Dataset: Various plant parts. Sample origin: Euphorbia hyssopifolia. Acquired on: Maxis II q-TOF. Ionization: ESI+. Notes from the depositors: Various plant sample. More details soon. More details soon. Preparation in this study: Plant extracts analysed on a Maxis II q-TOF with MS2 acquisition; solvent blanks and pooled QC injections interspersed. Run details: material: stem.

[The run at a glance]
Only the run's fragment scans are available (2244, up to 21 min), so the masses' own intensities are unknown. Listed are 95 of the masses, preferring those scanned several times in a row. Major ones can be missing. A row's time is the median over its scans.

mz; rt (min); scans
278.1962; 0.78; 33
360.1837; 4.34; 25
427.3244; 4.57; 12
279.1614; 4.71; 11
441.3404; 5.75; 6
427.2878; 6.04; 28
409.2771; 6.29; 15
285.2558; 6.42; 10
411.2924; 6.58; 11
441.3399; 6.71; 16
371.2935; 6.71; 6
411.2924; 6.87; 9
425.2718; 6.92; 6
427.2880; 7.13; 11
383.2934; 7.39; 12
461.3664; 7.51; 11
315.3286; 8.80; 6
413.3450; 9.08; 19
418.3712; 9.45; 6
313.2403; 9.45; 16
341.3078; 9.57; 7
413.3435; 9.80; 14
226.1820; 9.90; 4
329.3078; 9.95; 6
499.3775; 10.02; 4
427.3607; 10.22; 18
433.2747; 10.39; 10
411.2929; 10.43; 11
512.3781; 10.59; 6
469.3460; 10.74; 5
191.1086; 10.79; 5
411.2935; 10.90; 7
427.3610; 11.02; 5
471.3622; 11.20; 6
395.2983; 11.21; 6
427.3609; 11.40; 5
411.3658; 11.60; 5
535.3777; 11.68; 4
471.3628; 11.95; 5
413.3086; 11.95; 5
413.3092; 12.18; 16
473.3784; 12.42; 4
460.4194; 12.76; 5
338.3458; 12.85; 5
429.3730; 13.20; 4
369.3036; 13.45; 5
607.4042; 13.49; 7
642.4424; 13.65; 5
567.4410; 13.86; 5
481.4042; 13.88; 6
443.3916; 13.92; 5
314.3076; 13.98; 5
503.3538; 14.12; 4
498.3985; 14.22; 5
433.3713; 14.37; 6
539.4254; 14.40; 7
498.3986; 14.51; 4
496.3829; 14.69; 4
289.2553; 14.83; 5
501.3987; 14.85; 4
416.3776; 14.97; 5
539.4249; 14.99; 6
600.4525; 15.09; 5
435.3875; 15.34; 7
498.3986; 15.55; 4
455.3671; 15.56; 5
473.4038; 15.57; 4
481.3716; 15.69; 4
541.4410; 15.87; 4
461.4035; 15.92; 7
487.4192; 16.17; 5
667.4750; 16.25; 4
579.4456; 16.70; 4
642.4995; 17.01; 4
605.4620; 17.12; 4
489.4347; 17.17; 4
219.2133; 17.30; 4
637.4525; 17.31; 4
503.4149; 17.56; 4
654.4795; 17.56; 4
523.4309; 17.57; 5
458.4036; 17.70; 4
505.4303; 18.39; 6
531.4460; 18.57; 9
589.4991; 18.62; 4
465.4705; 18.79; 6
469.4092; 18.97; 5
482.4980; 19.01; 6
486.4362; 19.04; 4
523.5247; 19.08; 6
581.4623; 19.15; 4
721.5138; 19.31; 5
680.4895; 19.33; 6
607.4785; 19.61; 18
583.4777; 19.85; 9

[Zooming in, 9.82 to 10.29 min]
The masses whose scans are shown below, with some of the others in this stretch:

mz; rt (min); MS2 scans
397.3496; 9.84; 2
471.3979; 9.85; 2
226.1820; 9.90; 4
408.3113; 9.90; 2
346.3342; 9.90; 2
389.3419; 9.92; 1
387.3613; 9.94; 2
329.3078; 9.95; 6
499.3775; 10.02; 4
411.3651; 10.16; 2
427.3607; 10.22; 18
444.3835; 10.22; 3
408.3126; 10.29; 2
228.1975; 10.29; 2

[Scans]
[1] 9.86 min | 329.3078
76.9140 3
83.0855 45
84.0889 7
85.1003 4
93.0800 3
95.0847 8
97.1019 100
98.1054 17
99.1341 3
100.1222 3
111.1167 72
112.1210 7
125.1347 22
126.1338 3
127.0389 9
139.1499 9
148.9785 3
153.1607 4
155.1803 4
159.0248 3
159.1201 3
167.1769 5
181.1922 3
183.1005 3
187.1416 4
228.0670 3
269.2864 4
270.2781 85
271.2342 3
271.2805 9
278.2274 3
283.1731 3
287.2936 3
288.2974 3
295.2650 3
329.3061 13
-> Ion formula probably C20H41O3+. This ion alone may not settle the call.
Peak formulas, by exact mass:
- 83.0855 C6H11+
- 85.1003 C6H13+
- 95.0847 C7H11+
- 97.1019 C7H13+
- 111.1167 C8H15+
- 329.3061 precursor

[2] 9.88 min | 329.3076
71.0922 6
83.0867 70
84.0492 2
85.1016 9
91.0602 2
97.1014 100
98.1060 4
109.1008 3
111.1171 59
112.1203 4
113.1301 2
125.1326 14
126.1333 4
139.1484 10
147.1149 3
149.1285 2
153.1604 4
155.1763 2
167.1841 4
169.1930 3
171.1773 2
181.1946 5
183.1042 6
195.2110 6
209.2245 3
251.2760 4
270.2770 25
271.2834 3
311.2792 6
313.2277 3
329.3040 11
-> Ion formula C20H41O3+; adduct and structure open. This ion alone may not settle the call.
Peak formulas, by exact mass:
- 85.1016 C6H13+
- 97.1014 C7H13+
- 111.1171 C8H15+
- 125.1326 C9H17+
- 139.1484 C10H19+
- 181.1946 C13H25+
- 195.2110 C14H27+
- 329.3040 precursor

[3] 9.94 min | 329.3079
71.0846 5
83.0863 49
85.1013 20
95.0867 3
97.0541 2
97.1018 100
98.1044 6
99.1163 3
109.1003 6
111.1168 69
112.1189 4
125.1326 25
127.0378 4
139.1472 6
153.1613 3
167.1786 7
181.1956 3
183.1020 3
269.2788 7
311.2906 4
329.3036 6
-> C20H41O3+; most likely C20H40O3 as [M+H]+. No structure assigned. Class: Fatty Acyls.
Peak formulas, by exact mass:
- 71.0846 C5H11+
- 83.0863 C6H11+
- 85.1013 C6H13+
- 97.1018 C7H13+
- 111.1168 C8H15+
- 125.1326 C9H17+
- 329.3036 precursor

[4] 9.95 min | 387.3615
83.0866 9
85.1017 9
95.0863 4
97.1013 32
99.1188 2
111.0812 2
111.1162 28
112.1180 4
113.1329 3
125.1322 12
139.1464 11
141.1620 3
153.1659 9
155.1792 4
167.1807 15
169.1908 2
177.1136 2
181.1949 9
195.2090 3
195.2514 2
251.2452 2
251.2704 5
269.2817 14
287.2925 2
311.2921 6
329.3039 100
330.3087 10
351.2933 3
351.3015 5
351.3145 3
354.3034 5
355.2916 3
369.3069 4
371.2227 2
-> Ion formula C22H47N2O3+; adduct and structure open. This ion alone may not settle the call.
Peak formulas, by exact mass:
- 85.1017 C6H13+
- 97.1013 C7H13+
- 111.1162 C8H15+
- 125.1322 C9H17+
- 155.1792 C11H23+
- 181.1949 C13H25+
- 329.3039 C20H41O3+

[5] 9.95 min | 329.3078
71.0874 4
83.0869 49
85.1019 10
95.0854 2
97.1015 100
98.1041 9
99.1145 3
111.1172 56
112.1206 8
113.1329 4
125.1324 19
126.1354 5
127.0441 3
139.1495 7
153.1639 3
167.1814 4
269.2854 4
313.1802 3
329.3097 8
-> C20H41O3+; most likely C20H40O3 as [M+H]+. No structure assigned. Class: Fatty Acyls.
Peak formulas, by exact mass:
- 85.1019 C6H13+
- 97.1015 C7H13+
- 111.1172 C8H15+
- 125.1324 C9H17+
- 269.2854 C18H37O+

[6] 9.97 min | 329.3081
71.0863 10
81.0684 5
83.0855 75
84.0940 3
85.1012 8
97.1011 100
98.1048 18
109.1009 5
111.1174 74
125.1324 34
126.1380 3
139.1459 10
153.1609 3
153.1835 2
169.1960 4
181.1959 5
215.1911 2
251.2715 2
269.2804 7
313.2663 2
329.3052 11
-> C20H41O3+; most likely C20H40O3 as [M+H]+. No structure assigned. Class: Fatty Acyls.
Peak formulas, by exact mass:
- 71.0863 C5H11+
- 83.0855 C6H11+
- 85.1012 C6H13+
- 97.1011 C7H13+
- 109.1009 C8H13+
- 111.1174 C8H15+
- 125.1324 C9H17+
- 181.1959 C13H25+
- 329.3052 precursor

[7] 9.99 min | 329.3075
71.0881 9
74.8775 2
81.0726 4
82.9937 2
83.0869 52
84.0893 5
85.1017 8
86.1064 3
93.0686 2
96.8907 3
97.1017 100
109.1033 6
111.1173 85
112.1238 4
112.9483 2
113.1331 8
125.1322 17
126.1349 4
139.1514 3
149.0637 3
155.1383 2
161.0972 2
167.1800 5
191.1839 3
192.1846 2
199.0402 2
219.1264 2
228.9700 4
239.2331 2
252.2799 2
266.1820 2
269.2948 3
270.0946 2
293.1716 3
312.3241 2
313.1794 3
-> Ion formula probably C20H41O3+. This ion alone may not settle the call.
Peak formulas, by exact mass:
- 85.1017 C6H13+
- 97.1017 C7H13+
- 111.1173 C8H15+
- 113.1331 C8H17+
- 125.1322 C9H17+
- 167.1800 C12H23+

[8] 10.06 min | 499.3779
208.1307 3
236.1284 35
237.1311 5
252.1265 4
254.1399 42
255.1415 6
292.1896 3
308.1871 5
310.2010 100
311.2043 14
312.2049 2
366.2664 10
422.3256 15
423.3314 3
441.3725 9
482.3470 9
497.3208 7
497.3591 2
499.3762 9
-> Candidate ion formulas, none certain: C27H51N2O6+ 0.23.

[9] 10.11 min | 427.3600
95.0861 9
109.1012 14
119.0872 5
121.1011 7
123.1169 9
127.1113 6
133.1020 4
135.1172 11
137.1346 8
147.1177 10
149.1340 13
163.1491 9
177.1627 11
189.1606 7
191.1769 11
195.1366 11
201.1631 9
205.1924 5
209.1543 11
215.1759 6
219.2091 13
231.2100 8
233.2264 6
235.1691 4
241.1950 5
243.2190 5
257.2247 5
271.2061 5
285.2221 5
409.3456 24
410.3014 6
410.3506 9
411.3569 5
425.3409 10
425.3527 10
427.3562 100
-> C29H47O2+; most likely C29H46O2 as [M+H]+. No structure assigned.

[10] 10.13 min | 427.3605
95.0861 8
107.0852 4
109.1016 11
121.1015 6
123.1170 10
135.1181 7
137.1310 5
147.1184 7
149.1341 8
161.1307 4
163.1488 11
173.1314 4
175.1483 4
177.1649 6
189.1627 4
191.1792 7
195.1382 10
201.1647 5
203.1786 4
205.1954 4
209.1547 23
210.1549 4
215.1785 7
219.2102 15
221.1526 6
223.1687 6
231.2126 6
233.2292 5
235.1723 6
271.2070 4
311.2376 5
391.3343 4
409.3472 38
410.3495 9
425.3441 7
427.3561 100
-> C29H47O2+; most likely C29H46O2 as [M+H]+. No structure assigned.
Peak formulas, by exact mass:
- 95.0861 C7H11+
- 107.0852 C8H11+
- 109.1016 C8H13+
- 123.1170 C9H15+
- 163.1488 C12H19+
- 175.1483 C13H19+
- 177.1649 C13H21+
- 191.1792 C14H23+
- 195.1382 C12H19O2+
- 201.1647 C15H21+
- 205.1954 C15H25+
- 209.1547 C13H21O2+
- 219.2102 C16H27+
- 223.1687 C14H23O2+
- 271.2070 C19H27O+
- 311.2376 C22H31O+
- 409.3472 C29H45O+
- 427.3561 precursor

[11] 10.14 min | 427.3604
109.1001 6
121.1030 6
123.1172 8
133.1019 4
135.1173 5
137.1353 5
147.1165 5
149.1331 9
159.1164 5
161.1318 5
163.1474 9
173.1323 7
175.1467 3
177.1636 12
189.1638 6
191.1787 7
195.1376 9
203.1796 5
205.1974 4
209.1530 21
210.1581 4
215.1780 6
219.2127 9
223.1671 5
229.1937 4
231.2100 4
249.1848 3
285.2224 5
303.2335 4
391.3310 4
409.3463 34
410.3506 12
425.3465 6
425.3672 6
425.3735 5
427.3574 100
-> C29H47O2+; most likely C29H46O2 as [M+H]+. No structure assigned.
Peak formulas, by exact mass:
- 123.1172 C9H15+
- 133.1019 C10H13+
- 135.1173 C10H15+
- 159.1164 C12H15+
- 161.1318 C12H17+
- 163.1474 C12H19+
- 173.1323 C13H17+
- 177.1636 C13H21+
- 189.1638 C14H21+
- 191.1787 C14H23+
- 195.1376 C12H19O2+
- 203.1796 C15H23+
- 209.1530 C13H21O2+
- 231.2100 C17H27+
- 249.1848 C16H25O2+
- 285.2224 C20H29O+
- 303.2335 C20H31O2+
- 409.3463 C29H45O+
- 427.3574 precursor

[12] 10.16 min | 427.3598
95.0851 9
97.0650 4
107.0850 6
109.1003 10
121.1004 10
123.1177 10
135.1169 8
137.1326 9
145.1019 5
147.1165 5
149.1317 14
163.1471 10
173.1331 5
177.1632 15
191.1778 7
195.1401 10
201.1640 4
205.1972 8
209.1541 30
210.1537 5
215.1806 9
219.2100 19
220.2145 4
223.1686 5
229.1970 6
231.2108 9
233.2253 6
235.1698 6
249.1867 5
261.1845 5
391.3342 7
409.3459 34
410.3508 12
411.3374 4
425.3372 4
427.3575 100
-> C29H47O2+; most likely C29H46O2 as [M+H]+. No structure assigned.
Peak formulas, by exact mass:
- 95.0851 C7H11+
- 97.0650 C6H9O+
- 107.0850 C8H11+
- 123.1177 C9H15+
- 135.1169 C10H15+
- 137.1326 C10H17+
- 145.1019 C11H13+
- 173.1331 C13H17+
- 177.1632 C13H21+
- 201.1640 C15H21+
- 209.1541 C13H21O2+
- 215.1806 C16H23+
- 219.2100 C16H27+
- 223.1686 C14H23O2+
- 231.2108 C17H27+
- 235.1698 C15H23O2+
- 261.1845 C17H25O2+
- 409.3459 C29H45O+
- 427.3575 precursor

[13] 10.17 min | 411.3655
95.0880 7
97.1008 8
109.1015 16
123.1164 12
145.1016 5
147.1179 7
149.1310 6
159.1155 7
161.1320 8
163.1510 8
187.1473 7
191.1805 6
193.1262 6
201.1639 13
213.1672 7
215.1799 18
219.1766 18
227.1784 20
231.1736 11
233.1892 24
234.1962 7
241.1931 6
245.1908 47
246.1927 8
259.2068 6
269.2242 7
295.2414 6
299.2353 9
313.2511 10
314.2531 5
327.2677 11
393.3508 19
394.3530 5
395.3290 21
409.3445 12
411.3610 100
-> Ion formula C29H47O+; adduct and structure open. Class: Steroids and steroid derivatives.
Peak formulas, by exact mass:
- 97.1008 C7H13+
- 109.1015 C8H13+
- 123.1164 C9H15+
- 145.1016 C11H13+
- 161.1320 C12H17+
- 191.1805 C14H23+
- 201.1639 C15H21+
- 215.1799 C16H23+
- 231.1736 C16H23O+
- 233.1892 C16H25O+
- 245.1908 C17H25O+
- 259.2068 C18H27O+
- 295.2414 C22H31+
- 327.2677 C23H35O+
- 393.3508 C29H45+
- 411.3610 precursor

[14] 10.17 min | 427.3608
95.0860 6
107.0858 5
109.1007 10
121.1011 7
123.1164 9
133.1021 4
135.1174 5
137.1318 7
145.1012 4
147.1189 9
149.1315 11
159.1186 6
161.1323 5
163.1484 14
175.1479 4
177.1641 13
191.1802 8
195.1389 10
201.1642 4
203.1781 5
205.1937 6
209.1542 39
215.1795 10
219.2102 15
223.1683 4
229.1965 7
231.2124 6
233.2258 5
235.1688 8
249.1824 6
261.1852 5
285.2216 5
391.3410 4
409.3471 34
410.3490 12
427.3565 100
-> C29H47O2+; most likely C29H46O2 as [M+H]+. No structure assigned.
Peak formulas, by exact mass:
- 95.0860 C7H11+
- 107.0858 C8H11+
- 109.1007 C8H13+
- 123.1164 C9H15+
- 133.1021 C10H13+
- 135.1174 C10H15+
- 137.1318 C10H17+
- 145.1012 C11H13+
- 161.1323 C12H17+
- 163.1484 C12H19+
- 175.1479 C13H19+
- 177.1641 C13H21+
- 191.1802 C14H23+
- 195.1389 C12H19O2+
- 201.1642 C15H21+
- 209.1542 C13H21O2+
- 215.1795 C16H23+
- 219.2102 C16H27+
- 233.2258 C17H29+
- 235.1688 C15H23O2+
- 261.1852 C17H25O2+
- 285.2216 C20H29O+
- 409.3471 C29H45O+
- 427.3565 precursor

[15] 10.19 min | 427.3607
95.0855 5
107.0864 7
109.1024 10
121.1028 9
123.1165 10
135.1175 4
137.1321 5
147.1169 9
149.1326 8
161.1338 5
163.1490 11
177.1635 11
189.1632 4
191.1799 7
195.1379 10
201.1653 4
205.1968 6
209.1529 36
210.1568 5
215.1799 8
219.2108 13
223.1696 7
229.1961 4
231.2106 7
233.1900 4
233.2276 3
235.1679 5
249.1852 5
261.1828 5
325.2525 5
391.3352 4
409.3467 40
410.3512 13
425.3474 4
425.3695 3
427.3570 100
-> Ion formula C29H47O2+; adduct and structure open.
Peak formulas, by exact mass:
- 95.0855 C7H11+
- 107.0864 C8H11+
- 123.1165 C9H15+
- 135.1175 C10H15+
- 137.1321 C10H17+
- 163.1490 C12H19+
- 177.1635 C13H21+
- 189.1632 C14H21+
- 191.1799 C14H23+
- 195.1379 C12H19O2+
- 209.1529 C13H21O2+
- 215.1799 C16H23+
- 219.2108 C16H27+
- 223.1696 C14H23O2+
- 229.1961 C17H25+
- 231.2106 C17H27+
- 233.1900 C16H25O+
- 233.2276 C17H29+
- 249.1852 C16H25O2+
- 325.2525 C23H33O+
- 391.3352 C29H43+
- 409.3467 C29H45O+
- 427.3570 precursor

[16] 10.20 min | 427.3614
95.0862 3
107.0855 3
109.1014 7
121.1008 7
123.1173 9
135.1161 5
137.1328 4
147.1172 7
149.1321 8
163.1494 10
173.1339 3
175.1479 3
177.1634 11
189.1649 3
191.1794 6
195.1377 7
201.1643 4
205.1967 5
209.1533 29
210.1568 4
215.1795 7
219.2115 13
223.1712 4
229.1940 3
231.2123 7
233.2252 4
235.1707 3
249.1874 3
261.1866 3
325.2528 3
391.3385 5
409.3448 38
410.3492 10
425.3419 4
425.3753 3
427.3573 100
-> C29H47O2+; most likely C29H46O2 as [M+H]+. No structure assigned.
Peak formulas, by exact mass:
- 95.0862 C7H11+
- 107.0855 C8H11+
- 109.1014 C8H13+
- 123.1173 C9H15+
- 135.1161 C10H15+
- 137.1328 C10H17+
- 175.1479 C13H19+
- 177.1634 C13H21+
- 189.1649 C14H21+
- 191.1794 C14H23+
- 195.1377 C12H19O2+
- 201.1643 C15H21+
- 209.1533 C13H21O2+
- 215.1795 C16H23+
- 219.2115 C16H27+
- 235.1707 C15H23O2+
- 325.2528 C23H33O+
- 427.3573 precursor

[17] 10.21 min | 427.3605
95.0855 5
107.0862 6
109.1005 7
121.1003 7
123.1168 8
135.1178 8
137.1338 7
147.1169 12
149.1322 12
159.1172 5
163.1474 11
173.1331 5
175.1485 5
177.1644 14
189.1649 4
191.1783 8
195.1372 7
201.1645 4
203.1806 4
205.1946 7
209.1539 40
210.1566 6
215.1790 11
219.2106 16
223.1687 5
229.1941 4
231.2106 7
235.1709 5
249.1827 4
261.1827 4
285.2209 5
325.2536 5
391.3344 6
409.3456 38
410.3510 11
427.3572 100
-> C29H47O2+; most likely C29H46O2 as [M+H]+. No structure assigned.
Peak formulas, by exact mass:
- 95.0855 C7H11+
- 107.0862 C8H11+
- 109.1005 C8H13+
- 123.1168 C9H15+
- 135.1178 C10H15+
- 159.1172 C12H15+
- 163.1474 C12H19+
- 173.1331 C13H17+
- 175.1485 C13H19+
- 177.1644 C13H21+
- 189.1649 C14H21+
- 201.1645 C15H21+
- 203.1806 C15H23+
- 205.1946 C15H25+
- 209.1539 C13H21O2+
- 215.1790 C16H23+
- 219.2106 C16H27+
- 223.1687 C14H23O2+
- 231.2106 C17H27+
- 285.2209 C20H29O+
- 325.2536 C23H33O+
- 409.3456 C29H45O+
- 427.3572 precursor

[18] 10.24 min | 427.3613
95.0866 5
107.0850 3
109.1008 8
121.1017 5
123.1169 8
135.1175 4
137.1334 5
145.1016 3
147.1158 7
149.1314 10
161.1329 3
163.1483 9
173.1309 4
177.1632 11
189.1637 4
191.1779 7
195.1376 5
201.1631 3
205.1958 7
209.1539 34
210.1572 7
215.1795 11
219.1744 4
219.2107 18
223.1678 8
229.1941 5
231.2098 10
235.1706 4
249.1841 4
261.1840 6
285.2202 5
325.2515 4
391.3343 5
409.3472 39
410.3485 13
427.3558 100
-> Ion formula C29H47O2+; adduct and structure open.
Peak formulas, by exact mass:
- 95.0866 C7H11+
- 107.0850 C8H11+
- 109.1008 C8H13+
- 123.1169 C9H15+
- 135.1175 C10H15+
- 137.1334 C10H17+
- 145.1016 C11H13+
- 161.1329 C12H17+
- 163.1483 C12H19+
- 177.1632 C13H21+
- 189.1637 C14H21+
- 195.1376 C12H19O2+
- 201.1631 C15H21+
- 205.1958 C15H25+
- 209.1539 C13H21O2+
- 215.1795 C16H23+
- 219.1744 C15H23O+
- 219.2107 C16H27+
- 235.1706 C15H23O2+
- 249.1841 C16H25O2+
- 261.1840 C17H25O2+
- 325.2515 C23H33O+
- 409.3472 C29H45O+
- 427.3558 precursor

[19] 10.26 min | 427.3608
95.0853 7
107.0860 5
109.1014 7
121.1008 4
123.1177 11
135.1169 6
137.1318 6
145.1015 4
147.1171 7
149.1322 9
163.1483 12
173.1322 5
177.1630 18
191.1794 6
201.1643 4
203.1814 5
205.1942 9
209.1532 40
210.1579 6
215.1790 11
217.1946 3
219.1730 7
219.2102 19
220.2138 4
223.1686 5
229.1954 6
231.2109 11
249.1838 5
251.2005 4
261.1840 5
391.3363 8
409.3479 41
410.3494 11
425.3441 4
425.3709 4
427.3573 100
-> Ion formula C29H47O2+; adduct and structure open.
Peak formulas, by exact mass:
- 95.0853 C7H11+
- 107.0860 C8H11+
- 109.1014 C8H13+
- 123.1177 C9H15+
- 135.1169 C10H15+
- 137.1318 C10H17+
- 145.1015 C11H13+
- 163.1483 C12H19+
- 173.1322 C13H17+
- 177.1630 C13H21+
- 191.1794 C14H23+
- 201.1643 C15H21+
- 209.1532 C13H21O2+
- 215.1790 C16H23+
- 217.1946 C16H25+
- 219.2102 C16H27+
- 223.1686 C14H23O2+
- 229.1954 C17H25+
- 231.2109 C17H27+
- 251.2005 C16H27O2+
- 261.1840 C17H25O2+
- 391.3363 C29H43+
- 409.3479 C29H45O+
- 427.3573 precursor

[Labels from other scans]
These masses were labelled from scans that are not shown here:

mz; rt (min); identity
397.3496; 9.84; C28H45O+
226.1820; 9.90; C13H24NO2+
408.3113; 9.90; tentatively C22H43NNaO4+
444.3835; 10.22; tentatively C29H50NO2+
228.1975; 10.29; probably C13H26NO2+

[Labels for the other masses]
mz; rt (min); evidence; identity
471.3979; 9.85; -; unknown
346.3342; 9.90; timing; probably [M+NH4]+ of the molecule that gives 329.3078 (C20H40O3)
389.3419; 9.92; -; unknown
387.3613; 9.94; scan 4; probably C22H47N2O3+
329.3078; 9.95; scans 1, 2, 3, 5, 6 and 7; probably C20H40O3 [M+H]+
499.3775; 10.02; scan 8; unknown
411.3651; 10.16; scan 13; C29H47O+
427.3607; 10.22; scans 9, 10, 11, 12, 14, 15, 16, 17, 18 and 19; probably C29H46O2 [M+H]+
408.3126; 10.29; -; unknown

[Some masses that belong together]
- At 9.95 min, 2 masses probably come from one molecule, C20H40O3: 329.3078 [M+H]+ and 346.3342 [M+NH4]+.